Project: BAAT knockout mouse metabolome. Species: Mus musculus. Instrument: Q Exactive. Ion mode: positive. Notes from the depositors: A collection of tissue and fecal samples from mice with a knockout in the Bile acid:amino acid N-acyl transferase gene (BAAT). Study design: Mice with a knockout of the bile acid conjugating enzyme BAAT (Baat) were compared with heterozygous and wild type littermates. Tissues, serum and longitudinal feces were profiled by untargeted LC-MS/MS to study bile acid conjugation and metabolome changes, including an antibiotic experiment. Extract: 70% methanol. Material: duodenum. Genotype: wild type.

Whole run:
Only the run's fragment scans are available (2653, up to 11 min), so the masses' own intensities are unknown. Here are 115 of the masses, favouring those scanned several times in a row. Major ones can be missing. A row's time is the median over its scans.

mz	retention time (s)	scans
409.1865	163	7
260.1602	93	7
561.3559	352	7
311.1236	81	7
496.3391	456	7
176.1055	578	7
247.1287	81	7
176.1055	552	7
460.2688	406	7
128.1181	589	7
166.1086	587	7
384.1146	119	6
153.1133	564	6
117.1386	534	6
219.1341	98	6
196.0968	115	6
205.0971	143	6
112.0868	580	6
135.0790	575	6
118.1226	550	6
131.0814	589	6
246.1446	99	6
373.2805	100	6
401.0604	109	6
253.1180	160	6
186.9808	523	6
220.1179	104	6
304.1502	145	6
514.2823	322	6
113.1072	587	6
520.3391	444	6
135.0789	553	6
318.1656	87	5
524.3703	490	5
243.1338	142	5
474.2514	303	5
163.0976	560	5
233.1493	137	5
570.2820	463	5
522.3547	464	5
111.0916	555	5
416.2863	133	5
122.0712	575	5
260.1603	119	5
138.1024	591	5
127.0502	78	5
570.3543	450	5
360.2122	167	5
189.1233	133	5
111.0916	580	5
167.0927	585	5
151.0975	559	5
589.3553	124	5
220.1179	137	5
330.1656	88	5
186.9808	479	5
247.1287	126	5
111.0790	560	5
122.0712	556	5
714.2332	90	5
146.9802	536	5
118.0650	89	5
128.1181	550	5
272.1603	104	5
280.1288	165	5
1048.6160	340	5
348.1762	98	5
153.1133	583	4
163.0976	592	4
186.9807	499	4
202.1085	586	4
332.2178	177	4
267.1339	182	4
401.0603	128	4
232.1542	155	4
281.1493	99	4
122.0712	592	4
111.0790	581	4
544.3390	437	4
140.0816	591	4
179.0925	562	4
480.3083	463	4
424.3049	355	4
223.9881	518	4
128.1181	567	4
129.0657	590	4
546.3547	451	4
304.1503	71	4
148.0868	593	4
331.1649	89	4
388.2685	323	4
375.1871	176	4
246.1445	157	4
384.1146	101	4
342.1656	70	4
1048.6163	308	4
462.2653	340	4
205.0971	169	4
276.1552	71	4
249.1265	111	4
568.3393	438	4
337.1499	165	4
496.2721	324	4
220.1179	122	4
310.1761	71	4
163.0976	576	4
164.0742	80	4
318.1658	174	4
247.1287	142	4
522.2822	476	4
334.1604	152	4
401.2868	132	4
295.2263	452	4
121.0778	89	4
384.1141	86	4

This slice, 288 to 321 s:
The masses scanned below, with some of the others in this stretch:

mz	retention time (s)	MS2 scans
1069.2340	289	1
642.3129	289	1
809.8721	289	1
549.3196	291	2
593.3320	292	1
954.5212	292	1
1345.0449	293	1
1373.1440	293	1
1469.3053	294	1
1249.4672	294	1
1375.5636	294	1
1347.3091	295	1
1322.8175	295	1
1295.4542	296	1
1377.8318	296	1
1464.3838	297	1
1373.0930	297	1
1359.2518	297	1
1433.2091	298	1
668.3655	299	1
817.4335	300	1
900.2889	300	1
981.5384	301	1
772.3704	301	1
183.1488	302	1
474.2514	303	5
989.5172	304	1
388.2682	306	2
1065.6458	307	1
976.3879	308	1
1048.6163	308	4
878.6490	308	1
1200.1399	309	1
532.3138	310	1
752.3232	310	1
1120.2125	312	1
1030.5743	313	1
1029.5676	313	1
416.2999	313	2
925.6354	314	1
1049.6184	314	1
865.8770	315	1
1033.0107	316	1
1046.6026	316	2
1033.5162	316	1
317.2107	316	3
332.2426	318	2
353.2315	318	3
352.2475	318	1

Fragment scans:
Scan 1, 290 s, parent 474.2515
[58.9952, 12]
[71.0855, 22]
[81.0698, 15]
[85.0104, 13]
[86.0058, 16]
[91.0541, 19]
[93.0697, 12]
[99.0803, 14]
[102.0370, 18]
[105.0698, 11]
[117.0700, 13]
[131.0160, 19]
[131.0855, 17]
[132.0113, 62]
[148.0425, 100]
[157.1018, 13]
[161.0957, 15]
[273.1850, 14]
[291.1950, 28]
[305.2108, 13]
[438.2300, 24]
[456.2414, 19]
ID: Ion C23H40NO7S+, likely [M+H]+ of C23H39NO7S; structure open.
Peaks:
- 58.9952: C2H3S+
- 71.0855: C5H11+
- 81.0698: C6H9+
- 85.0104: C4H5S+
- 86.0058: C3H4NS+
- 91.0541: C7H7+
- 93.0697: C7H9+
- 99.0803: C6H11O+
- 102.0370: C4H8NS+
- 105.0698: C8H9+
- 117.0700: C9H9+
- 131.0160: C5H7O2S+
- 131.0855: C10H11+
- 132.0113: C4H6NO2S+
- 148.0425: C5H10NO2S+
- 157.1018: C12H13+
- 161.0957: C11H13O+
- 273.1850: C18H25O2+
- 291.1950: C18H27O3+ (C5H13NO4S lost)
- 305.2108: C19H29O3+ (C4H11NO4S lost)
- 438.2300: C23H36NO5S+ (2 H2O lost)
- 456.2414: C23H38NO6S+ (H2O lost)

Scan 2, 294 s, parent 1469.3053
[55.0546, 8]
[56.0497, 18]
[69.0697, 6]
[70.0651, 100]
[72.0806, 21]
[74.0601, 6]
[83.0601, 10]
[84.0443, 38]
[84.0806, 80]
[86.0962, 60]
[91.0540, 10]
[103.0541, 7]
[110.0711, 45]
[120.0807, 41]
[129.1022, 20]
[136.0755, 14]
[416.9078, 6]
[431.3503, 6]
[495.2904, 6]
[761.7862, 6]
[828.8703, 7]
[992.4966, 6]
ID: Low-mass fragments fit 136.0755 C8H10NO+, 129.1022 C6H13N2O+, 120.0807 C8H10N+, 110.0711 C5H8N3+, 103.0541 C8H7+, 91.0540 C7H7+, 86.0962 C5H12N+, 84.0806 C5H10N+, 84.0443 C4H6NO+, 83.0601 C4H7N2+, 74.0601 C3H8NO+, 72.0806 C4H10N+, 70.0651 C4H8N+, 69.0697 C5H9+, 56.0497 C3H6N+, 55.0546 C4H7+. Commonly read as 120.0807 (phenylalanine immonium), 110.0711 (histidine immonium), 86.0962 (leucine or isoleucine immonium), though other structures fit. Formula: undetermined. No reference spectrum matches.

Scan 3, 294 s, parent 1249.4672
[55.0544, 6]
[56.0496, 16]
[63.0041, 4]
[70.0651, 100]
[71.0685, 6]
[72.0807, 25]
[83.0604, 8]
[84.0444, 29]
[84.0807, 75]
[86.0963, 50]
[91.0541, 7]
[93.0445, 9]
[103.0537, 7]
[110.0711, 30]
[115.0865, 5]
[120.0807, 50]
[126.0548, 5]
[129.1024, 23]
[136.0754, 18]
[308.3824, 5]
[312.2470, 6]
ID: Low-mass fragments fit 136.0754 C8H10NO+, 129.1024 C6H13N2O+, 126.0548 C6H8NO2+, 120.0807 C8H10N+, 115.0865 C5H11N2O+, 110.0711 C5H8N3+, 103.0537 C8H7+, 93.0445 C5H5N2+, 91.0541 C7H7+, 86.0963 C5H12N+, 84.0807 C5H10N+, 84.0444 C4H6NO+, 83.0604 C4H7N2+, 72.0807 C4H10N+, 70.0651 C4H8N+, 56.0496 C3H6N+, 55.0544 C4H7+. Commonly read as 136.0754 (tyrosine immonium), 120.0807 (phenylalanine immonium), 110.0711 (histidine immonium), though other structures fit. Formula: undetermined. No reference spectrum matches.

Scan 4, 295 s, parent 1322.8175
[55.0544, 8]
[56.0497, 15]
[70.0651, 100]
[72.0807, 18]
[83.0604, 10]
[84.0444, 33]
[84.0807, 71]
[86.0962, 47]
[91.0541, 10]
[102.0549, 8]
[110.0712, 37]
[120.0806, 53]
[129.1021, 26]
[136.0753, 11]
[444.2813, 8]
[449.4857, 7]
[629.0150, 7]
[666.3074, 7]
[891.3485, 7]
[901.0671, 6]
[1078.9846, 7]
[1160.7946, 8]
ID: Low-mass fragments fit 136.0753 C8H10NO+, 129.1021 C6H13N2O+, 120.0806 C8H10N+, 110.0712 C5H8N3+, 102.0549 C4H8NO2+, 91.0541 C7H7+, 86.0962 C5H12N+, 84.0807 C5H10N+, 84.0444 C4H6NO+, 83.0604 C4H7N2+, 72.0807 C4H10N+, 70.0651 C4H8N+, 56.0497 C3H6N+, 55.0544 C4H7+. Commonly read as 120.0806 (phenylalanine immonium), 110.0712 (histidine immonium), 86.0962 (leucine or isoleucine immonium), though other structures fit. Formula: undetermined. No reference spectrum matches.

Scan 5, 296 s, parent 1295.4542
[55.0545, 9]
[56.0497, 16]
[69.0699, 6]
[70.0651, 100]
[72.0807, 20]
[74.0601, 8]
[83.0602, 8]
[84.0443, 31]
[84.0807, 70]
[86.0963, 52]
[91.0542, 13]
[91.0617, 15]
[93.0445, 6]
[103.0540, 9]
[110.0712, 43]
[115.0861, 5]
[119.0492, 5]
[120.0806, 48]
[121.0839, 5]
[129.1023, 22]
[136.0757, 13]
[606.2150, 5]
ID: Low-mass fragments fit 136.0757 C8H10NO+, 129.1023 C6H13N2O+, 120.0806 C8H10N+, 115.0861 C5H11N2O+, 110.0712 C5H8N3+, 103.0540 C8H7+, 93.0445 C5H5N2+, 91.0542 C7H7+, 86.0963 C5H12N+, 84.0807 C5H10N+, 84.0443 C4H6NO+, 83.0602 C4H7N2+, 74.0601 C3H8NO+, 72.0807 C4H10N+, 70.0651 C4H8N+, 69.0699 C5H9+, 56.0497 C3H6N+, 55.0545 C4H7+. Commonly read as 120.0806 (phenylalanine immonium), 110.0712 (histidine immonium), 86.0963 (leucine or isoleucine immonium), though other structures fit. Formula: undetermined. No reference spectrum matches.

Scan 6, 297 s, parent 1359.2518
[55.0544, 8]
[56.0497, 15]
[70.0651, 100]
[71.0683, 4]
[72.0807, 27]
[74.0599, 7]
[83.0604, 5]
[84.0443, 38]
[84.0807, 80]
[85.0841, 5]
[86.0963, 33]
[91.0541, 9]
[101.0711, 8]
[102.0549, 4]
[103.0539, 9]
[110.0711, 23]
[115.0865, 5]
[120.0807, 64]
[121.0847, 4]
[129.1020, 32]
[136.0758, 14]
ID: Low-mass fragments fit 136.0758 C8H10NO+, 129.1020 C6H13N2O+, 120.0807 C8H10N+, 115.0865 C5H11N2O+, 110.0711 C5H8N3+, 103.0539 C8H7+, 101.0711 C4H9N2O+, 91.0541 C7H7+, 86.0963 C5H12N+, 84.0807 C5H10N+, 84.0443 C4H6NO+, 74.0599 C3H8NO+, 72.0807 C4H10N+, 70.0651 C4H8N+, 56.0497 C3H6N+, 55.0544 C4H7+. Commonly read as 120.0807 (phenylalanine immonium), 110.0711 (histidine immonium), 86.0963 (leucine or isoleucine immonium), though other structures fit. Formula: undetermined. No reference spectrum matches.

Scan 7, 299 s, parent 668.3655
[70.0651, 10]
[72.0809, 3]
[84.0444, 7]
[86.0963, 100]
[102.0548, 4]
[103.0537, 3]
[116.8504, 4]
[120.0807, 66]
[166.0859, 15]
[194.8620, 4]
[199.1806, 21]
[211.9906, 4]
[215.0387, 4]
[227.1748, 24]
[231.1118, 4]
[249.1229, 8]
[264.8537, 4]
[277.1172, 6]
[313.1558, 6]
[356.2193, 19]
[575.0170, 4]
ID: Low-mass fragments fit 120.0807 C8H10N+, 86.0963 C5H12N+, 84.0444 C4H6NO+, 70.0651 C4H8N+. Commonly read as 120.0807 (phenylalanine immonium), 86.0963 (leucine or isoleucine immonium), though other structures fit. Formula: undetermined. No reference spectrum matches.

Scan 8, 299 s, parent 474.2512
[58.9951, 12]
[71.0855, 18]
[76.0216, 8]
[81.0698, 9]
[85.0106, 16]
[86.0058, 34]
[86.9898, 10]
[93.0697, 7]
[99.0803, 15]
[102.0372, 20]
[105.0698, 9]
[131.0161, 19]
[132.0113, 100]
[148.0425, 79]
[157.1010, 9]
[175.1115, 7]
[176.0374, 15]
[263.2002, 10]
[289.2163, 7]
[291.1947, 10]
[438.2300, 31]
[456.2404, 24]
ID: Ion C23H40NO7S+, likely [M+H]+ of C23H39NO7S; structure open. Class: Carboxylic acids and derivatives.
Peaks:
- 58.9951: C2H3S+
- 71.0855: C5H11+
- 76.0216: C2H6NS+
- 81.0698: C6H9+
- 85.0106: C4H5S+
- 86.0058: C3H4NS+
- 86.9898: C3H3OS+
- 93.0697: C7H9+
- 99.0803: C6H11O+
- 102.0372: C4H8NS+
- 105.0698: C8H9+
- 131.0161: C5H7O2S+
- 132.0113: C4H6NO2S+
- 148.0425: C5H10NO2S+
- 157.1010: C12H13+
- 175.1115: C12H15O+
- 176.0374: C6H10NO3S+
- 263.2002: C17H27O2+
- 289.2163: C19H29O2+ (C4H11NO5S lost)
- 291.1947: C18H27O3+ (C5H13NO4S lost)
- 438.2300: C23H36NO5S+ (2 H2O lost)
- 456.2404: C23H38NO6S+ (H2O lost)

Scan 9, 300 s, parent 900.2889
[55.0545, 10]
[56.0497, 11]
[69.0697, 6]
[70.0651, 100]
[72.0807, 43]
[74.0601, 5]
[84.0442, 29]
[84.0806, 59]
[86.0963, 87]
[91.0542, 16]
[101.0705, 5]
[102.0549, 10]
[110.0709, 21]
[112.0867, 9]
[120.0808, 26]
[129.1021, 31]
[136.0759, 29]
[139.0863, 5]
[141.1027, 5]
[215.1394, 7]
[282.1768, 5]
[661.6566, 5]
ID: Low-mass fragments fit 136.0759 C8H10NO+, 129.1021 C6H13N2O+, 120.0808 C8H10N+, 112.0867 C5H10N3+, 110.0709 C5H8N3+, 102.0549 C4H8NO2+, 101.0705 C4H9N2O+, 91.0542 C7H7+, 86.0963 C5H12N+, 84.0806 C5H10N+, 84.0442 C4H6NO+, 72.0807 C4H10N+, 70.0651 C4H8N+, 69.0697 C5H9+, 56.0497 C3H6N+, 55.0545 C4H7+. Commonly read as 136.0759 (tyrosine immonium), 120.0808 (phenylalanine immonium), 110.0709 (histidine immonium), though other structures fit. Formula: undetermined. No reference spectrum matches.

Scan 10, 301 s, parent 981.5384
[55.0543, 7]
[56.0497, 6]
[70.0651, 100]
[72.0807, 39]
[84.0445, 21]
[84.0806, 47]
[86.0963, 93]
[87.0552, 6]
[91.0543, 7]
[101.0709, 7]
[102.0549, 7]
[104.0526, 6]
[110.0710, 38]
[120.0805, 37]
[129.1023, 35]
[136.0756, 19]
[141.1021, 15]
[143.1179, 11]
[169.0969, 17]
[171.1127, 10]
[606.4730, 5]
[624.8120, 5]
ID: Low-mass fragments fit 171.1127 C8H15N2O2+, 169.0969 C8H13N2O2+, 143.1179 C7H15N2O+, 141.1021 C7H13N2O+, 136.0756 C8H10NO+, 129.1023 C6H13N2O+, 120.0805 C8H10N+, 110.0710 C5H8N3+, 102.0549 C4H8NO2+, 101.0709 C4H9N2O+, 91.0543 C7H7+, 87.0552 C3H7N2O+, 86.0963 C5H12N+, 84.0806 C5H10N+, 84.0445 C4H6NO+, 72.0807 C4H10N+, 70.0651 C4H8N+, 56.0497 C3H6N+, 55.0543 C4H7+. Commonly read as 136.0756 (tyrosine immonium), 120.0805 (phenylalanine immonium), 110.0710 (histidine immonium), though other structures fit. Formula: undetermined. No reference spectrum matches.

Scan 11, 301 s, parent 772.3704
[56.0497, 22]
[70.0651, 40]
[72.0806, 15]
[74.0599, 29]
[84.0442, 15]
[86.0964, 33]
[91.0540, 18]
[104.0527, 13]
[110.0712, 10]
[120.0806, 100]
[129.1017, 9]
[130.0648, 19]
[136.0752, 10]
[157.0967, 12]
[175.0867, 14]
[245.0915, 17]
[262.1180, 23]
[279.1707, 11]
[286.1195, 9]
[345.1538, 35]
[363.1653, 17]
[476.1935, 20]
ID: Ion C37H54N7O9S+, likely [M+H]+ of C37H53N7O9S; structure open.
Peaks:
- 56.0497: C3H6N+
- 70.0651: C4H8N+
- 72.0806: C4H10N+
- 74.0599: C3H8NO+
- 84.0442: C4H6NO+
- 86.0964: C5H12N+
- 91.0540: C7H7+
- 104.0527: C4H10NS+
- 110.0712: C5H8N3+
- 120.0806: C8H10N+
- 129.1017: C6H13N2O+
- 130.0648: C9H8N+
- 136.0752: C8H10NO+
- 157.0967: C7H13N2O2+
- 175.0867: C10H11N2O+
- 262.1180: C13H16N3O3+
- 279.1707: C15H23N2O3+

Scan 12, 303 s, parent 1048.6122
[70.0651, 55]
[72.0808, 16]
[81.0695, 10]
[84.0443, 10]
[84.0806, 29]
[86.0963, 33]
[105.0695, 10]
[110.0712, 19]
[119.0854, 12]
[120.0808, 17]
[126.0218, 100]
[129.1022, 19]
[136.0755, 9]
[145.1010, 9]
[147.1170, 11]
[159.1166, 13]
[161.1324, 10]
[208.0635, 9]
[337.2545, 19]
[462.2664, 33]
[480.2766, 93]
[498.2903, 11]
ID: Ion formula probably C52H94N3O14S2+. Another ion of the same compound would help confirm this.
Peaks:
- 70.0651: C4H8N+
- 72.0808: C4H10N+
- 81.0695: C6H9+
- 84.0443: C4H6NO+
- 84.0806: C5H10N+
- 86.0963: C5H12N+
- 105.0695: C8H9+
- 110.0712: C5H8N3+
- 119.0854: C9H11+
- 120.0808: C8H10N+
- 126.0218: C2H8NO3S+
- 129.1022: C6H13N2O+
- 136.0755: C8H10NO+
- 145.1010: C11H13+
- 147.1170: C11H15+
- 159.1166: C12H15+
- 161.1324: C12H17+
- 208.0635: C7H14NO4S+

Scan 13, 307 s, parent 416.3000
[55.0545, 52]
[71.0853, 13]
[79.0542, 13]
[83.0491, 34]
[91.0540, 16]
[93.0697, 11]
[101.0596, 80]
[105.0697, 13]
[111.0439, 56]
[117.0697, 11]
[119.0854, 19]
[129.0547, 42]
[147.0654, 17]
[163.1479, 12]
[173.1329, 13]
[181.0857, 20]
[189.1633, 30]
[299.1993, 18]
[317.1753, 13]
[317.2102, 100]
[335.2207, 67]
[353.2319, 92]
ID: Ion C22H42NO6+, likely [M+NH4]+ of C22H38O6; structure open.
Peaks:
- 55.0545: C4H7+
- 71.0853: C5H11+
- 79.0542: C6H7+
- 83.0491: C5H7O+
- 91.0540: C7H7+
- 93.0697: C7H9+
- 101.0596: C5H9O2+
- 105.0697: C8H9+
- 111.0439: C6H7O2+
- 117.0697: C9H9+
- 119.0854: C9H11+
- 129.0547: C6H9O3+
- 147.0654: C6H11O4+
- 163.1479: C12H19+
- 173.1329: C13H17+
- 181.0857: C10H13O3+
- 189.1633: C14H21+
- 299.1993: C20H27O2+
- 317.2102: C20H29O3+
- 335.2207: C20H31O4+
- 353.2319: C20H33O5+

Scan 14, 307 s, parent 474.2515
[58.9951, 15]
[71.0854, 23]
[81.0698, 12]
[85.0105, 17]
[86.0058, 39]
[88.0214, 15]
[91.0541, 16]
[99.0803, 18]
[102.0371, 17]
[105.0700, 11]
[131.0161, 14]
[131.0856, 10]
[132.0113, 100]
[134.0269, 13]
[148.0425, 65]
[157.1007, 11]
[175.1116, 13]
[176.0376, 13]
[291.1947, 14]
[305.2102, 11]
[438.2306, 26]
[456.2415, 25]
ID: Ion C23H40NO7S+, likely [M+H]+ of C23H39NO7S; structure open.
Peaks:
- 58.9951: C2H3S+
- 71.0854: C5H11+
- 81.0698: C6H9+
- 85.0105: C4H5S+
- 86.0058: C3H4NS+
- 88.0214: C3H6NS+
- 91.0541: C7H7+
- 99.0803: C6H11O+
- 102.0371: C4H8NS+
- 105.0700: C8H9+
- 131.0161: C5H7O2S+
- 131.0856: C10H11+
- 132.0113: C4H6NO2S+
- 134.0269: C4H8NO2S+
- 148.0425: C5H10NO2S+
- 157.1007: C12H13+
- 175.1116: C12H15O+
- 176.0376: C6H10NO3S+
- 291.1947: C18H27O3+ (C5H13NO4S lost)
- 305.2102: C19H29O3+ (C4H11NO4S lost)
- 438.2306: C23H36NO5S+ (2 H2O lost)
- 456.2415: C23H38NO6S+ (H2O lost)

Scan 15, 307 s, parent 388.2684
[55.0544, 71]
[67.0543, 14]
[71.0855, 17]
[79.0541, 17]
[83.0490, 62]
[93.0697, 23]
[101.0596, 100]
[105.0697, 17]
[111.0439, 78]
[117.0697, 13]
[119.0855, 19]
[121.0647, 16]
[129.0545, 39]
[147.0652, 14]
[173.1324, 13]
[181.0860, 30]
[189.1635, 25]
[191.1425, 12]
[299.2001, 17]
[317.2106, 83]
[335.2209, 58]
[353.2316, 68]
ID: Tentatively 6-keto-PGF1a, CCCCCC(O)C=CC1C(O)CC(O)C1CC(=O)CCCCC(=O)O (C20H34O6, [M+NH4]+).
Peaks:
- 55.0544: C4H7+
- 67.0543: C5H7+
- 71.0855: C5H11+
- 79.0541: C6H7+
- 83.0490: C5H7O+
- 93.0697: C7H9+
- 101.0596: C5H9O2+
- 105.0697: C8H9+
- 111.0439: C6H7O2+
- 117.0697: C9H9+
- 119.0855: C9H11+
- 121.0647: C8H9O+
- 129.0545: C6H9O3+
- 147.0652: C6H11O4+
- 173.1324: C13H17+
- 181.0860: C10H13O3+
- 189.1635: C14H21+
- 191.1425: C13H19O+
- 299.2001: C20H27O2+
- 317.2106: C20H29O3+
- 335.2209: C20H31O4+ (2 H2O + NH3 lost)
- 353.2316: C20H33O5+ (H2O + NH3 lost)
Structure candidates for C20H34O6 [M+NH4]+, most likely first:
- 6-keto-PGF1a, CCCCCC(O)C=CC1C(O)CC(O)C1CC(=O)CCCCC(=O)O: 0.61
- CCCCCC(O)C=CC1C(O)CC2OC(C(O)CCCC(=O)O)CC21: 0.05
- CCCCCC=CCC(O)C=CC(O)C1CC(O)C(CCCC(=O)O)O1: 0.04
- something else: 0.30

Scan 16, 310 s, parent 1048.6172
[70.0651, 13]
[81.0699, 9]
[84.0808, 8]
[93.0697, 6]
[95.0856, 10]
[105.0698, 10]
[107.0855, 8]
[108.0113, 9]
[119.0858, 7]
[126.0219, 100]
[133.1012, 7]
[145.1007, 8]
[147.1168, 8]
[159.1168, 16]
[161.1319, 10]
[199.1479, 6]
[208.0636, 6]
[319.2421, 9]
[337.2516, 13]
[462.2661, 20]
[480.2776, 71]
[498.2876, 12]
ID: Likely Taurocholic acid, CC(CCC(=O)NCCS(=O)(=O)O)C1CCC2C3C(O)CC4CC(O)CCC4(C)C3CC(O)C12C or a close isomer (C26H45NO7S, [2M+NH4]+). Class: Steroids and steroid derivatives. Another ion of the same compound would help confirm this.
Peaks:
- 70.0651: C4H8N+
- 81.0699: C6H9+
- 84.0808: C5H10N+
- 93.0697: C7H9+
- 95.0856: C7H11+
- 105.0698: C8H9+
- 107.0855: C8H11+
- 108.0113: C2H6NO2S+
- 119.0858: C9H11+
- 126.0219: C2H8NO3S+
- 133.1012: C10H13+
- 145.1007: C11H13+
- 147.1168: C11H15+
- 159.1168: C12H15+
- 161.1319: C12H17+
- 199.1479: C15H19+
- 208.0636: C7H14NO4S+
- 480.2776: C26H42NO5S+
- 498.2876: C26H44NO6S+

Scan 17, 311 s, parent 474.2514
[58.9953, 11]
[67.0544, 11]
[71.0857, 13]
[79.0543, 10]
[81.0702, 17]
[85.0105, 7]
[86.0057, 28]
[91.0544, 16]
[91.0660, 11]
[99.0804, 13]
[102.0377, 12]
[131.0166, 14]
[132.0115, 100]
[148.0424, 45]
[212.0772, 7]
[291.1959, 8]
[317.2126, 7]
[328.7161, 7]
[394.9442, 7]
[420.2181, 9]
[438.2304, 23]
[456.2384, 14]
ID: Ion C23H40NO7S+, likely [M+H]+ of C23H39NO7S; structure open.
Peaks:
- 58.9953: C2H3S+
- 67.0544: C5H7+
- 71.0857: C5H11+
- 79.0543: C6H7+
- 81.0702: C6H9+
- 85.0105: C4H5S+
- 86.0057: C3H4NS+
- 91.0544: C7H7+
- 99.0804: C6H11O+
- 102.0377: C4H8NS+
- 131.0166: C5H7O2S+
- 132.0115: C4H6NO2S+
- 148.0424: C5H10NO2S+
- 212.0772: C6H14NO7+
- 291.1959: C18H27O3+ (C5H13NO4S lost)
- 438.2304: C23H36NO5S+ (2 H2O lost)

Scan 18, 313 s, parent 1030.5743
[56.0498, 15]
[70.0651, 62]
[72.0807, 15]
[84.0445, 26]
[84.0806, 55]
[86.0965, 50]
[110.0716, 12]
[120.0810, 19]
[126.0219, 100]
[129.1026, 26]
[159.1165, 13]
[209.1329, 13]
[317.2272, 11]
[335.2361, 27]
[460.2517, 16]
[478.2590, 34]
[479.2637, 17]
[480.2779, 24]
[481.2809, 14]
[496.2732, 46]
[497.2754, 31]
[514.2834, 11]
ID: Low-mass fragments fit 159.1165 C12H15+, 129.1026 C6H13N2O+, 120.0810 C8H10N+, 86.0965 C5H12N+, 84.0806 C5H10N+, 84.0445 C4H6NO+, 72.0807 C4H10N+, 70.0651 C4H8N+, 56.0498 C3H6N+. Commonly read as 120.0810 (phenylalanine immonium), 86.0965 (leucine or isoleucine immonium), 84.0806 (lysine or pipecolate immonium), though other structures fit. Formula: undetermined. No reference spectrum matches.

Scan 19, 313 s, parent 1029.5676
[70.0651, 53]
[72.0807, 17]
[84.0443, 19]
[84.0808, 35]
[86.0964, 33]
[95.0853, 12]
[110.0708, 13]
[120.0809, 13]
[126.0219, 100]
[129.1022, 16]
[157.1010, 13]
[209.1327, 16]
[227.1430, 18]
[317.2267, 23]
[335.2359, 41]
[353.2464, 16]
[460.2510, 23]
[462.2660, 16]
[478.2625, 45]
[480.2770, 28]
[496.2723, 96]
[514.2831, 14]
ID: Ion formula probably C52H87N2O14S2+. What was isolated is the M+2 isotope of that ion.

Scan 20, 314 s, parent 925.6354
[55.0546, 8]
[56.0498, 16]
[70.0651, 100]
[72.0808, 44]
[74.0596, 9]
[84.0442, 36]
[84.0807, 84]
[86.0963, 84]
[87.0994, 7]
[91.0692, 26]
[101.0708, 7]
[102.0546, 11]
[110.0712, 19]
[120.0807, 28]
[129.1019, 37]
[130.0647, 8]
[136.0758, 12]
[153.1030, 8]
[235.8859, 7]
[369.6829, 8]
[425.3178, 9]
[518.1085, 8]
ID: Low-mass fragments fit 136.0758 C8H10NO+, 130.0647 C9H8N+, 129.1019 C6H13N2O+, 120.0807 C8H10N+, 110.0712 C5H8N3+, 102.0546 C4H8NO2+, 101.0708 C4H9N2O+, 86.0963 C5H12N+, 84.0807 C5H10N+, 84.0442 C4H6NO+, 74.0596 C3H8NO+, 72.0808 C4H10N+, 70.0651 C4H8N+, 56.0498 C3H6N+, 55.0546 C4H7+. Commonly read as 120.0807 (phenylalanine immonium), 110.0712 (histidine immonium), 86.0963 (leucine or isoleucine immonium), though other structures fit. Formula: undetermined. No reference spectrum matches.

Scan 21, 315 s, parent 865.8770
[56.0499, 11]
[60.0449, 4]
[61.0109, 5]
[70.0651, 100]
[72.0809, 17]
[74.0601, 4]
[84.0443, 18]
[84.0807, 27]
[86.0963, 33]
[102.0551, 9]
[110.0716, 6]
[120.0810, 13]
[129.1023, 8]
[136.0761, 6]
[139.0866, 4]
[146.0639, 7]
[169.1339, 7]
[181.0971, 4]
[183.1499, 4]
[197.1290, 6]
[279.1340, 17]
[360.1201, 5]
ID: Low-mass fragments fit 169.1339 C9H17N2O+, 136.0761 C8H10NO+, 129.1023 C6H13N2O+, 120.0810 C8H10N+, 110.0716 C5H8N3+, 102.0551 C4H8NO2+, 86.0963 C5H12N+, 84.0807 C5H10N+, 84.0443 C4H6NO+, 72.0809 C4H10N+, 70.0651 C4H8N+, 56.0499 C3H6N+. Commonly read as 86.0963 (leucine or isoleucine immonium), 84.0807 (lysine or pipecolate immonium), 84.0443 (glutamate or glutamine fragment), though other structures fit. Formula: undetermined. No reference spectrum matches.

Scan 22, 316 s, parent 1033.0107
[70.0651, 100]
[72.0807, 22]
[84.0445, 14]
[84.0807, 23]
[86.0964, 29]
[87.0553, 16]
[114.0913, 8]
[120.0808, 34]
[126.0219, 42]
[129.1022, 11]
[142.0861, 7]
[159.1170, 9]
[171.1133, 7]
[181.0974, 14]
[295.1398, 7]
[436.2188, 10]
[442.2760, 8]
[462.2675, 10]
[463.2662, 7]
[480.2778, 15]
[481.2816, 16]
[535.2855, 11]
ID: Low-mass fragments fit 159.1170 C12H15+, 142.0861 C7H12NO2+, 129.1022 C6H13N2O+, 120.0808 C8H10N+, 114.0913 C6H12NO+, 87.0553 C3H7N2O+, 86.0964 C5H12N+, 84.0807 C5H10N+, 84.0445 C4H6NO+, 72.0807 C4H10N+, 70.0651 C4H8N+. Commonly read as 120.0808 (phenylalanine immonium), 86.0964 (leucine or isoleucine immonium), 84.0807 (lysine or pipecolate immonium), though other structures fit. Formula: undetermined. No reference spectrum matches.

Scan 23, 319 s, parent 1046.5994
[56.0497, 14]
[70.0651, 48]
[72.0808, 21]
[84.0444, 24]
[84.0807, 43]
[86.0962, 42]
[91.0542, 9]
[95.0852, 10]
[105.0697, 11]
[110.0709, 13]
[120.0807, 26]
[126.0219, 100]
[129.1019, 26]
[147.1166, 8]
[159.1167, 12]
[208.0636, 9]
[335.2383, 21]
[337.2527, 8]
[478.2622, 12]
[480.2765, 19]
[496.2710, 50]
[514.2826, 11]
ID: Low-mass fragments fit 159.1167 C12H15+, 147.1166 C11H15+, 129.1019 C6H13N2O+, 120.0807 C8H10N+, 110.0709 C5H8N3+, 105.0697 C8H9+, 95.0852 C7H11+, 91.0542 C7H7+, 86.0962 C5H12N+, 84.0807 C5H10N+, 84.0444 C4H6NO+, 72.0808 C4H10N+, 70.0651 C4H8N+, 56.0497 C3H6N+. Commonly read as 120.0807 (phenylalanine immonium), 86.0962 (leucine or isoleucine immonium), 84.0807 (lysine or pipecolate immonium), though other structures fit. Formula: undetermined. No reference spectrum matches.

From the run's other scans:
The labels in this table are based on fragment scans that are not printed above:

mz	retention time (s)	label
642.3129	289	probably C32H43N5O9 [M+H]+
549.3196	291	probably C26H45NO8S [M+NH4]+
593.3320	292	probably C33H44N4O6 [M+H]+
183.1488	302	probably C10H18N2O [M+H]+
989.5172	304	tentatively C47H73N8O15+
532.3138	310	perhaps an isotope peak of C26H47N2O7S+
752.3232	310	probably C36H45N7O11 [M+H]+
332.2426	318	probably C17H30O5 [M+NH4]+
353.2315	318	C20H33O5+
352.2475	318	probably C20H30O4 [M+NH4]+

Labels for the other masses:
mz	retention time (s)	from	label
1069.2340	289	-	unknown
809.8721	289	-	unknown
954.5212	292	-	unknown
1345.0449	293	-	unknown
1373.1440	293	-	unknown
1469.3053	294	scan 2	unknown
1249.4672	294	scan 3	unknown
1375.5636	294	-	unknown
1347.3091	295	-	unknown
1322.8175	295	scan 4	unknown
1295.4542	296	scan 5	unknown
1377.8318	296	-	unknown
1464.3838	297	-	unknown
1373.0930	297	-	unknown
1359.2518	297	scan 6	unknown
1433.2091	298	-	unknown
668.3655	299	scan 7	unknown
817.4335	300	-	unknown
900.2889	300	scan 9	unknown
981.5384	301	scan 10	unknown
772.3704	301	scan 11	probably C37H53N7O9S [M+H]+
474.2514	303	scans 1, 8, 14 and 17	probably C23H39NO7S [M+H]+
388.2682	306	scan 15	tentatively 6-keto-PGF1a, C20H34O6 [M+NH4]+
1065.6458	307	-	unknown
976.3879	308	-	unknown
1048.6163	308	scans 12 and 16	likely Taurocholic acid or an isomer, C26H45NO7S [2M+NH4]+
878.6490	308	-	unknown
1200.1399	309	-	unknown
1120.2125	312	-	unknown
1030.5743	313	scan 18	unknown
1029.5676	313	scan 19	perhaps an isotope peak of C52H87N2O14S2+
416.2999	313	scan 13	probably C22H38O6 [M+NH4]+
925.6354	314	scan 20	unknown
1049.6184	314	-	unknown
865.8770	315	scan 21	unknown
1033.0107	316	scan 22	unknown
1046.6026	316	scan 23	unknown
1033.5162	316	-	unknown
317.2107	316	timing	probably [M+H-H2O]+ of the molecule that gives 352.2475 (C20H30O4)

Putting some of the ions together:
- At 318 s, 2 masses probably come from one molecule, C20H30O4: 352.2475 [M+NH4]+ and 317.2107 [M+H-H2O]+.